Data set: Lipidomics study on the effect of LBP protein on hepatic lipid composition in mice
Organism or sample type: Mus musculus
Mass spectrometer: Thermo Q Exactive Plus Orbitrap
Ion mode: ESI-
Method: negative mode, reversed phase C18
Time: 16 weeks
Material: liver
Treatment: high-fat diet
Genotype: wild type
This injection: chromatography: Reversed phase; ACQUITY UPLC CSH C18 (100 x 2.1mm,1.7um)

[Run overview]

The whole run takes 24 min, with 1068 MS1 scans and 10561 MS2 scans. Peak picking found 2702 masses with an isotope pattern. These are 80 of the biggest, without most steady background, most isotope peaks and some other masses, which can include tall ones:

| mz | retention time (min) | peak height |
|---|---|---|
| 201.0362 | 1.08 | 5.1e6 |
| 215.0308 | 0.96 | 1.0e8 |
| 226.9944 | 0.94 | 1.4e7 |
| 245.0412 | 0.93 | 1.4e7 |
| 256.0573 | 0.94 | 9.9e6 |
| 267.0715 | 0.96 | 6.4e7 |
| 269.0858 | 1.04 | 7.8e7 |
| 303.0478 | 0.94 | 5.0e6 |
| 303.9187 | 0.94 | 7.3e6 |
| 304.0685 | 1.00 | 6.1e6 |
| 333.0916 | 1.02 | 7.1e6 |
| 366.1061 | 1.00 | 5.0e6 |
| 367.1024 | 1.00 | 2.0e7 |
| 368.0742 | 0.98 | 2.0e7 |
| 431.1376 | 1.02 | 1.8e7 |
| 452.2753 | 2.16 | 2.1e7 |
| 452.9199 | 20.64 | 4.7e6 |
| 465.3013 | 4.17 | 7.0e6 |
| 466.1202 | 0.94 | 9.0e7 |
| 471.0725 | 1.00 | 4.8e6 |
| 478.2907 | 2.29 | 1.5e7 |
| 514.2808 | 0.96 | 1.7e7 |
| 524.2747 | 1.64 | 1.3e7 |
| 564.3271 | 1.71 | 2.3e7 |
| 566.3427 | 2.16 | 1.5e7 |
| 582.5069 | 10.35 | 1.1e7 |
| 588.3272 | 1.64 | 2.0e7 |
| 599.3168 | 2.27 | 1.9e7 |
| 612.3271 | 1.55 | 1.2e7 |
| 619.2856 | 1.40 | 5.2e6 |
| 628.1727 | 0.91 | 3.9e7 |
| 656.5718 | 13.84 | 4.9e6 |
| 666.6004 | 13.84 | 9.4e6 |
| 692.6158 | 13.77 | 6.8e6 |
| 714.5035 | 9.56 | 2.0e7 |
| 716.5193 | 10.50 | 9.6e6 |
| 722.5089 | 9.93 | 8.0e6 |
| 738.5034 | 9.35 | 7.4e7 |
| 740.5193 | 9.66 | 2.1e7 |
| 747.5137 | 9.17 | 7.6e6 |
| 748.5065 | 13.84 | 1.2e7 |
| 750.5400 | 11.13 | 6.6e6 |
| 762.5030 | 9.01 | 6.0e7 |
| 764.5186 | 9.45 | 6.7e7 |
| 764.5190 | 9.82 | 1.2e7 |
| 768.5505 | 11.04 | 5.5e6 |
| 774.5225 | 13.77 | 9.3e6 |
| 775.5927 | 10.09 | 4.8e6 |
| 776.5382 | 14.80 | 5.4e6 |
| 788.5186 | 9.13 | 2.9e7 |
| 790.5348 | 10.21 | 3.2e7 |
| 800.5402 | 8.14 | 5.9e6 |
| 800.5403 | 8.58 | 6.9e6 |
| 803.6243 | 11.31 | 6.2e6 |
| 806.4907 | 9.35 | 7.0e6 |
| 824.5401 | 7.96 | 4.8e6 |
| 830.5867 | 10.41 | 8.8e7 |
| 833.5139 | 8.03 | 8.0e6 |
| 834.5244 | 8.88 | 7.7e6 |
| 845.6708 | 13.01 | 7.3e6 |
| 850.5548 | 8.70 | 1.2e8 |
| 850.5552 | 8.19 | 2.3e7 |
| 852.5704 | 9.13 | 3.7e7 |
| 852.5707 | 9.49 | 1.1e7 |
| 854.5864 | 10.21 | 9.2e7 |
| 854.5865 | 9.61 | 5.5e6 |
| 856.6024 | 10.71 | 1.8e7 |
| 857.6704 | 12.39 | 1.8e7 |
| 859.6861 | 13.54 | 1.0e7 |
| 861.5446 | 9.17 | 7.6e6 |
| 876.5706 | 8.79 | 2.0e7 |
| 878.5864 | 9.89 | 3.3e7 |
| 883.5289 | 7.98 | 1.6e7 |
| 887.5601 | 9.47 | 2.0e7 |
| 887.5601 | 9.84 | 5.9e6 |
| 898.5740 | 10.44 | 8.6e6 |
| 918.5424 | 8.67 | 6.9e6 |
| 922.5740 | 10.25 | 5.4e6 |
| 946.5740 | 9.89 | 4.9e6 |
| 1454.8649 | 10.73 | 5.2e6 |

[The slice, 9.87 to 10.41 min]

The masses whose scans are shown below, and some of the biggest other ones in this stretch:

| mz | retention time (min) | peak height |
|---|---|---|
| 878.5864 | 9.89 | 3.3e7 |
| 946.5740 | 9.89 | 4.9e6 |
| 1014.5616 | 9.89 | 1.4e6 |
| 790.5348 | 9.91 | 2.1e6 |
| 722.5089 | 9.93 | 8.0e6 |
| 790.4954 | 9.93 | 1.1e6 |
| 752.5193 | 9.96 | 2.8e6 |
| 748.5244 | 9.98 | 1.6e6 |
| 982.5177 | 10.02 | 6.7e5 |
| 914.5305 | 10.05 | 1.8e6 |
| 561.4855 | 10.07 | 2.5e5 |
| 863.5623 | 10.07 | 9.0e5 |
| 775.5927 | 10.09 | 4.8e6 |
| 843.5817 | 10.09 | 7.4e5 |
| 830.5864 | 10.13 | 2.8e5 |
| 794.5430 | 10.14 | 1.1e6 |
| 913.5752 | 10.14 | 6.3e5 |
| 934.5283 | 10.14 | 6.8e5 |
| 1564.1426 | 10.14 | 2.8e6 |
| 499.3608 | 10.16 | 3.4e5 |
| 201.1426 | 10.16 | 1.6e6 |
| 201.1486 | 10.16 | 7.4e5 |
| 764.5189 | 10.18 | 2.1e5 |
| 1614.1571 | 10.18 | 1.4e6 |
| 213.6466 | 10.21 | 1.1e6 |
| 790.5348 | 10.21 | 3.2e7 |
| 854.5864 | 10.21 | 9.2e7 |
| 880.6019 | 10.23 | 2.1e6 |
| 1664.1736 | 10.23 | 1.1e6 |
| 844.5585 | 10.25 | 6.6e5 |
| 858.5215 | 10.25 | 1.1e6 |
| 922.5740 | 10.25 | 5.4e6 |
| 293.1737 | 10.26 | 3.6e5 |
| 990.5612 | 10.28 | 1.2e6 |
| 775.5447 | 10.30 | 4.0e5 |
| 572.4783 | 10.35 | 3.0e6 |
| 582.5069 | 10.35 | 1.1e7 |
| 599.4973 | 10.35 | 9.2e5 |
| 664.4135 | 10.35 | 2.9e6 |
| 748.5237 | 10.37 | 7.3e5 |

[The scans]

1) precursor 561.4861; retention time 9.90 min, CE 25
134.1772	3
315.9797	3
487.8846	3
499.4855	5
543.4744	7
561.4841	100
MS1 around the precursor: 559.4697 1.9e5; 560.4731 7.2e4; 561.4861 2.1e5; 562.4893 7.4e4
Composition C36H65O4-; not identified further. Class: Fatty Acyls.
Annotated peaks:
  499.4855 C35H63O- loss of CH2O3
  543.4744 C36H63O3- loss of H2O
  561.4841 C36H65O4- precursor
Structure candidates for C36H66O4 [M-H]-, most likely first:
  CCCCCCCCC1C(CCCCCC)C=CC(CCCCCCCC(=O)O)C1CCCCCCCC(=O)O, p=11%
  CCCCCCCCC1C(CCCCCCCC(=O)O)C=CC(CCCCCC)C1CCCCCCCC(=O)O, p=3%
  not listed, p=86%

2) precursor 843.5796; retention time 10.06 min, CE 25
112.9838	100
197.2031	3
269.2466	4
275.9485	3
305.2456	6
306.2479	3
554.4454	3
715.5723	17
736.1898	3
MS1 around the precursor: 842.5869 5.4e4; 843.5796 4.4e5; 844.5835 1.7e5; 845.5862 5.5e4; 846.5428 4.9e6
Composition C43H85N2NaO10P-; not identified further. This ion alone may not settle the call.
Annotated peaks:
  112.9838 C2H2NaO4-
  305.2456 C20H33O2-
  715.5723 C40H80N2O6P-

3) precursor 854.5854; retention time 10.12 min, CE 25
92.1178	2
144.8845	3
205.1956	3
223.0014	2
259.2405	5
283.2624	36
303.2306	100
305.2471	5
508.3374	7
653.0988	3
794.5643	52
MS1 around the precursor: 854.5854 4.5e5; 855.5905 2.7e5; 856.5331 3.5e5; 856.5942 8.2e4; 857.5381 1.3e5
Fragments are those of a phosphatidylcholine. Mass fits PC 18:0_20:4, C46H84NO8P, as [M+HCOO]-. Double-bond positions are not determined.
Annotated peaks:
  259.2405 C19H31-
  283.2624 C18H35O2-
  303.2306 C20H31O2-
  305.2471 C20H33O2-
  508.3374 C25H51NO7P-
  794.5643 C45H81NO8P- loss of C2H4O2

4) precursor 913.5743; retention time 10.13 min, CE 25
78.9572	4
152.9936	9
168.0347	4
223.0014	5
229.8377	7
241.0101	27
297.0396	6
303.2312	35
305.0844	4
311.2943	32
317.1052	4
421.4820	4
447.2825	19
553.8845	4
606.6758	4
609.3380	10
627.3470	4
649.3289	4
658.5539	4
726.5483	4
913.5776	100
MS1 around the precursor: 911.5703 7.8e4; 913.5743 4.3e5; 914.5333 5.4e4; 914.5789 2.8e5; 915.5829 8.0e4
Fragments are those of a phosphatidylinositol. Mass fits PI 20:0_20:4, C49H87O13P, as [M-H]-.
Annotated peaks:
  241.0101 C6H10O8P-
  303.2312 C20H31O2-
  609.3380 C29H54O11P-
  627.3470 C29H56O12P-
  649.3289 C31H54O12P-
  913.5776 C49H86O13P- precursor

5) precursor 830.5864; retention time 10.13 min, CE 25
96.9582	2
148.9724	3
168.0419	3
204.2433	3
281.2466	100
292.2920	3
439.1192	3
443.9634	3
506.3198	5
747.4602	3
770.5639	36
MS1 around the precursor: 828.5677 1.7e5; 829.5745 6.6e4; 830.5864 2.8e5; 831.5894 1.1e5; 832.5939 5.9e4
Lipid: PC 18:1_18:1 (C44H84NO8P, [M+HCOO]-).
Annotated peaks:
  281.2466 C18H33O2-
  506.3198 C25H49NO7P-
  770.5639 C43H81NO8P- loss of C2H4O2

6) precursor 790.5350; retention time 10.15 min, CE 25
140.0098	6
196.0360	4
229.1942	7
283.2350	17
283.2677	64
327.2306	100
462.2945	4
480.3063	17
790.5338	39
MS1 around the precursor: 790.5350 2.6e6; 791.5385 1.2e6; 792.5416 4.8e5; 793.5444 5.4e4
Ion C45H77NO8P-, likely [M-H]- of C45H78NO8P; structure open. Class: Glycerophospholipids.
Annotated peaks:
  140.0098 C2H7NO4P-
  196.0360 C5H11NO5P-
  229.1942 C17H25-
  327.2306 C22H31O2-
  480.3063 C23H47NO7P-
  790.5338 C45H77NO8P- precursor

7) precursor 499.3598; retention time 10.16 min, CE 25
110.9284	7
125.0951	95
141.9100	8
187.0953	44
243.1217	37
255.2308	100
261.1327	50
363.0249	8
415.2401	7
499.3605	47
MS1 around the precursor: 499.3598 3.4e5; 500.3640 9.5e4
Composition C28H51O7-; not identified further. Class: Glycerolipids.
Annotated peaks:
  187.0953 C9H15O4-
  243.1217 C12H19O5-
  255.2308 C16H31O2-
  261.1327 C12H21O6-
  499.3605 C28H51O7- precursor

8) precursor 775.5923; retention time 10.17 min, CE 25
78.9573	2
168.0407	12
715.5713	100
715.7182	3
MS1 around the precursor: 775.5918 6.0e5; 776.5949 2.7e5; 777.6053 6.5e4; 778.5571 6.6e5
SM 36:1;O2, C41H83N2O6P, [M+HCOO]-; sphingomyelin by its class-specific fragments. Sum composition; the individual chains are not resolved.
Annotated peaks:
  168.0407 C8H8O4-•
  715.5713 C40H80N2O6P- loss of C2H4O2

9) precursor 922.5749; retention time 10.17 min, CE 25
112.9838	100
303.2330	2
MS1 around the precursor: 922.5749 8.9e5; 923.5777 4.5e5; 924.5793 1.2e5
Composition C48H86NNaO12P-; not identified further. This ion alone may not settle the call.
Annotated peaks:
  112.9838 C2H2NaO4-

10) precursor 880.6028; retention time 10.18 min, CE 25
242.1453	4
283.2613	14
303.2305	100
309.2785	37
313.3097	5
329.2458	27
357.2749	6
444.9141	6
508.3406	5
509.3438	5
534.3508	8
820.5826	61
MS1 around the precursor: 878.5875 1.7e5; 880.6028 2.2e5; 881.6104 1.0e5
[M+HCOO]- of PC 40:5, C48H86NO8P (rule-based lipid annotation).
Annotated peaks:
  283.2613 C18H35O2-
  303.2305 C20H31O2-
  313.3097 C20H41O2-
  329.2458 C22H33O2-
  509.3438 C29H49O7-
  534.3508 C27H53NO7P-

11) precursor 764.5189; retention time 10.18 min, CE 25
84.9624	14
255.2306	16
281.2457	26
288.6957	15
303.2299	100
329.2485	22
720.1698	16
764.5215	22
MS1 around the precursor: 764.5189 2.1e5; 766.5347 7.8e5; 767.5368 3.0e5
Ion C43H75NO8P-, likely [M-H]- of C43H76NO8P; structure open. Class: Glycerophospholipids.
Annotated peaks:
  255.2306 C16H31O2-
  281.2457 C18H33O2-
  303.2299 C20H31O2-
  764.5215 C43H75NO8P- precursor

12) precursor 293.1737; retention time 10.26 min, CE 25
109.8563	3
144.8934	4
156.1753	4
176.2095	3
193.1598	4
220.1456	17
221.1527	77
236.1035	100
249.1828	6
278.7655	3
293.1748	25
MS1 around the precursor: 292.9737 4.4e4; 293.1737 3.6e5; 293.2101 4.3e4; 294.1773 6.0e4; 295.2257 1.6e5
Ion C17H25O4-, likely [M-H]- of C17H26O4; structure open.
Annotated peaks:
  220.1456 C14H20O2-•
  221.1527 C14H21O2- loss of C3H4O2
  236.1035 C13H16O4-•
  293.1748 C17H25O4- precursor
Structure candidates for C17H26O4 [M-H]-, most likely first:
  CC(C)(C)C1=CC(O)(CCC(=O)O)C=C(C(C)(C)C)C1=O, p=36%
  CCOC(=O)C1=CC(O)(C(C)(C)C)C(=O)C(C(C)(C)C)=C1, p=4%
  (3,5-ditert-butyl-4-hydroxyphenyl) 3-hydroxypropanoate, CC(C)(C)c1cc(OC(=O)CCO)cc(C(C)(C)C)c1O, p=4%
  not listed, p=56%

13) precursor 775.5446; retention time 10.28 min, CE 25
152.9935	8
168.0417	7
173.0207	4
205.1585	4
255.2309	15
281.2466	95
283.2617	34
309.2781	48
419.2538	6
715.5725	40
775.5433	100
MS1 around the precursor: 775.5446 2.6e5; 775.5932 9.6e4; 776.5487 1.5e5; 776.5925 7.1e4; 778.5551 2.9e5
Lipid: PG 36:1 (C42H81O10P, [M-H]-).
Annotated peaks:
  173.0207 C3H10O6P-
  205.1585 C14H21O-
  255.2309 C16H31O2-
  281.2466 C18H33O2-
  283.2617 C18H35O2-
  309.2781 C20H37O2-
  419.2538 C21H40O6P-
  775.5433 C42H80O10P- precursor

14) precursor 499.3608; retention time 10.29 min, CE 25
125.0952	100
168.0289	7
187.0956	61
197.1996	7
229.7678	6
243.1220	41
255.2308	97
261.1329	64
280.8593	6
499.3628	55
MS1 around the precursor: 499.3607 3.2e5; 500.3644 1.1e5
Composition C28H51O7-; not identified further. Class: Glycerolipids.
Annotated peaks:
  125.0952 C8H13O-
  187.0956 C9H15O4-
  243.1220 C12H19O5-
  255.2308 C16H31O2-
  261.1329 C12H21O6-
  499.3628 C28H51O7- precursor

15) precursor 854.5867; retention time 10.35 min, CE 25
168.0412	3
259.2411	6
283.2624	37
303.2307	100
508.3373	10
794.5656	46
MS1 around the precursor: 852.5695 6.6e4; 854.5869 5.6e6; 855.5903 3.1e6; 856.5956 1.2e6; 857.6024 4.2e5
[M+HCOO]- of PC 18:0_20:4, C46H84NO8P (rule-based lipid annotation).
Annotated peaks:
  259.2411 C19H31-
  283.2624 C18H35O2-
  303.2307 C20H31O2-
  508.3373 C25H51NO7P-
  794.5656 C45H81NO8P- loss of C2H4O2

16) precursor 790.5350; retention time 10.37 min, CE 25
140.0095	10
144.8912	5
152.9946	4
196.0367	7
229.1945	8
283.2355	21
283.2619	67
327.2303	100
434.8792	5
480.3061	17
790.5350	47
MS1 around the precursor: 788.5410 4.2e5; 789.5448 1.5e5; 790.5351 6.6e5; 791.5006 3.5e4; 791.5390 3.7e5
PE 18:0_22:6, C45H78NO8P, [M-H]-; phosphatidylethanolamine by its class-specific fragments.
Annotated peaks:
  140.0095 C6H4O4-•
  152.9946 C3H6O5P-
  196.0367 C5H11NO5P-
  229.1945 C17H25-
  283.2619 C18H35O2-
  327.2303 C22H31O2-
  480.3061 C23H47NO7P-
  790.5350 C45H77NO8P- precursor

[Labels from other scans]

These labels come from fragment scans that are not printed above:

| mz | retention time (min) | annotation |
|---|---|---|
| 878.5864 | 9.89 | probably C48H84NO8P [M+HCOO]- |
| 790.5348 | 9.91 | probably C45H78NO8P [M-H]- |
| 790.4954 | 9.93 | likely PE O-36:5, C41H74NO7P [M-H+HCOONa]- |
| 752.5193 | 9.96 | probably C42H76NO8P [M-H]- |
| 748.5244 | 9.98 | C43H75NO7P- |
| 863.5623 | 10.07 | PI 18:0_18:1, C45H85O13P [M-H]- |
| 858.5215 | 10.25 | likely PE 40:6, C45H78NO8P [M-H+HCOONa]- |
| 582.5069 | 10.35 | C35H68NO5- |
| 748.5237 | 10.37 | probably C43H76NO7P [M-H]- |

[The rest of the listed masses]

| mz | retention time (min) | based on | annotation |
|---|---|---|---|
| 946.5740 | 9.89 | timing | probably [M+HCOO+HCOONa]- of the molecule that gives 878.5864 (C48H84NO8P) |
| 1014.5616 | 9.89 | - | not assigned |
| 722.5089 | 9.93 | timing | probably [M-H]- of the molecule that gives 790.4954 (likely PE O-36:5) |
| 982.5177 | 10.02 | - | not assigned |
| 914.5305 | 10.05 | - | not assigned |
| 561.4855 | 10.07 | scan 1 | C36H65O4- |
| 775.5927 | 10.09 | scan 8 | SM 36:1;O2, C41H83N2O6P [M+HCOO]- |
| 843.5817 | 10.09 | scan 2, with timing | probably [M+HCOO+HCOONa]- of the molecule that gives 775.5927 (SM 36:1;O2) |
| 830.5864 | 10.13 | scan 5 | PC 18:1_18:1, C44H84NO8P [M+HCOO]- |
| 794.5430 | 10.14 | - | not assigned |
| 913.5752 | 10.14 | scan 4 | PI 20:0_20:4, C49H87O13P [M-H]- |
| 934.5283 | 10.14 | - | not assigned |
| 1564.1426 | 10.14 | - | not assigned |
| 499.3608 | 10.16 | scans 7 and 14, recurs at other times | C28H51O7- (perhaps background, or a peak's tail) |
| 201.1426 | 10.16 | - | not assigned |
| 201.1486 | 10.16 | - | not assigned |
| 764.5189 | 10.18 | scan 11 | probably C43H76NO8P [M-H]- |
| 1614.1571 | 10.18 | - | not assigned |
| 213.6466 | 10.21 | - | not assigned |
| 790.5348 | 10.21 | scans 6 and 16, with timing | probably [M-H]- of the molecule that gives 858.5215 (likely PE 40:6) |
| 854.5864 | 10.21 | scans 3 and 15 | PC 18:0_20:4, C46H84NO8P [M+HCOO]- |
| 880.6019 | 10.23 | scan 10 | PC 40:5, C48H86NO8P [M+HCOO]- |
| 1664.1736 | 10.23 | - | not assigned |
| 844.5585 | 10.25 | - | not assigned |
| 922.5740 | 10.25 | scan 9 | probably C48H86NNaO12P- |
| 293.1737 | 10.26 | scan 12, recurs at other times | probably C17H26O4 [M-H]- (perhaps background, or a peak's tail) |
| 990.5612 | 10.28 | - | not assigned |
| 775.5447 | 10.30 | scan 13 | PG 36:1 or its isomer BMP, C42H81O10P [M-H]- |
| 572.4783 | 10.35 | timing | probably [M+Cl]- of the molecule that gives 582.5069 (C34H67NO3) |
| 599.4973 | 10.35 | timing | probably [M+NO3]- of the molecule that gives 582.5069 (C34H67NO3) |
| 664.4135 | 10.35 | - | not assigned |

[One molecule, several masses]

- At 9.89 min, 2 masses probably come from one molecule, C48H84NO8P: 878.5864 [M+HCOO]- and 946.5740 [M+HCOO+HCOONa]-.
- At 9.93 min, 2 masses probably come from one molecule, likely PE O-36:5 (C41H74NO7P): 790.4954 [M-H+HCOONa]- and 722.5089 [M-H]-.
- At 10.09 min, 2 masses probably come from one molecule, SM 36:1;O2 (C41H83N2O6P): 775.5927 [M+HCOO]- and 843.5817 [M+HCOO+HCOONa]-.
- At 10.25 min, 2 masses probably come from one molecule, likely PE 40:6 (C45H78NO8P): 858.5215 [M-H+HCOONa]- and 790.5348 [M-H]-.
- At 10.35 min, 3 masses probably come from one molecule, C34H67NO3: 582.5069 [M+HCOO]-, 572.4783 [M+Cl]- and 599.4973 [M+NO3]-.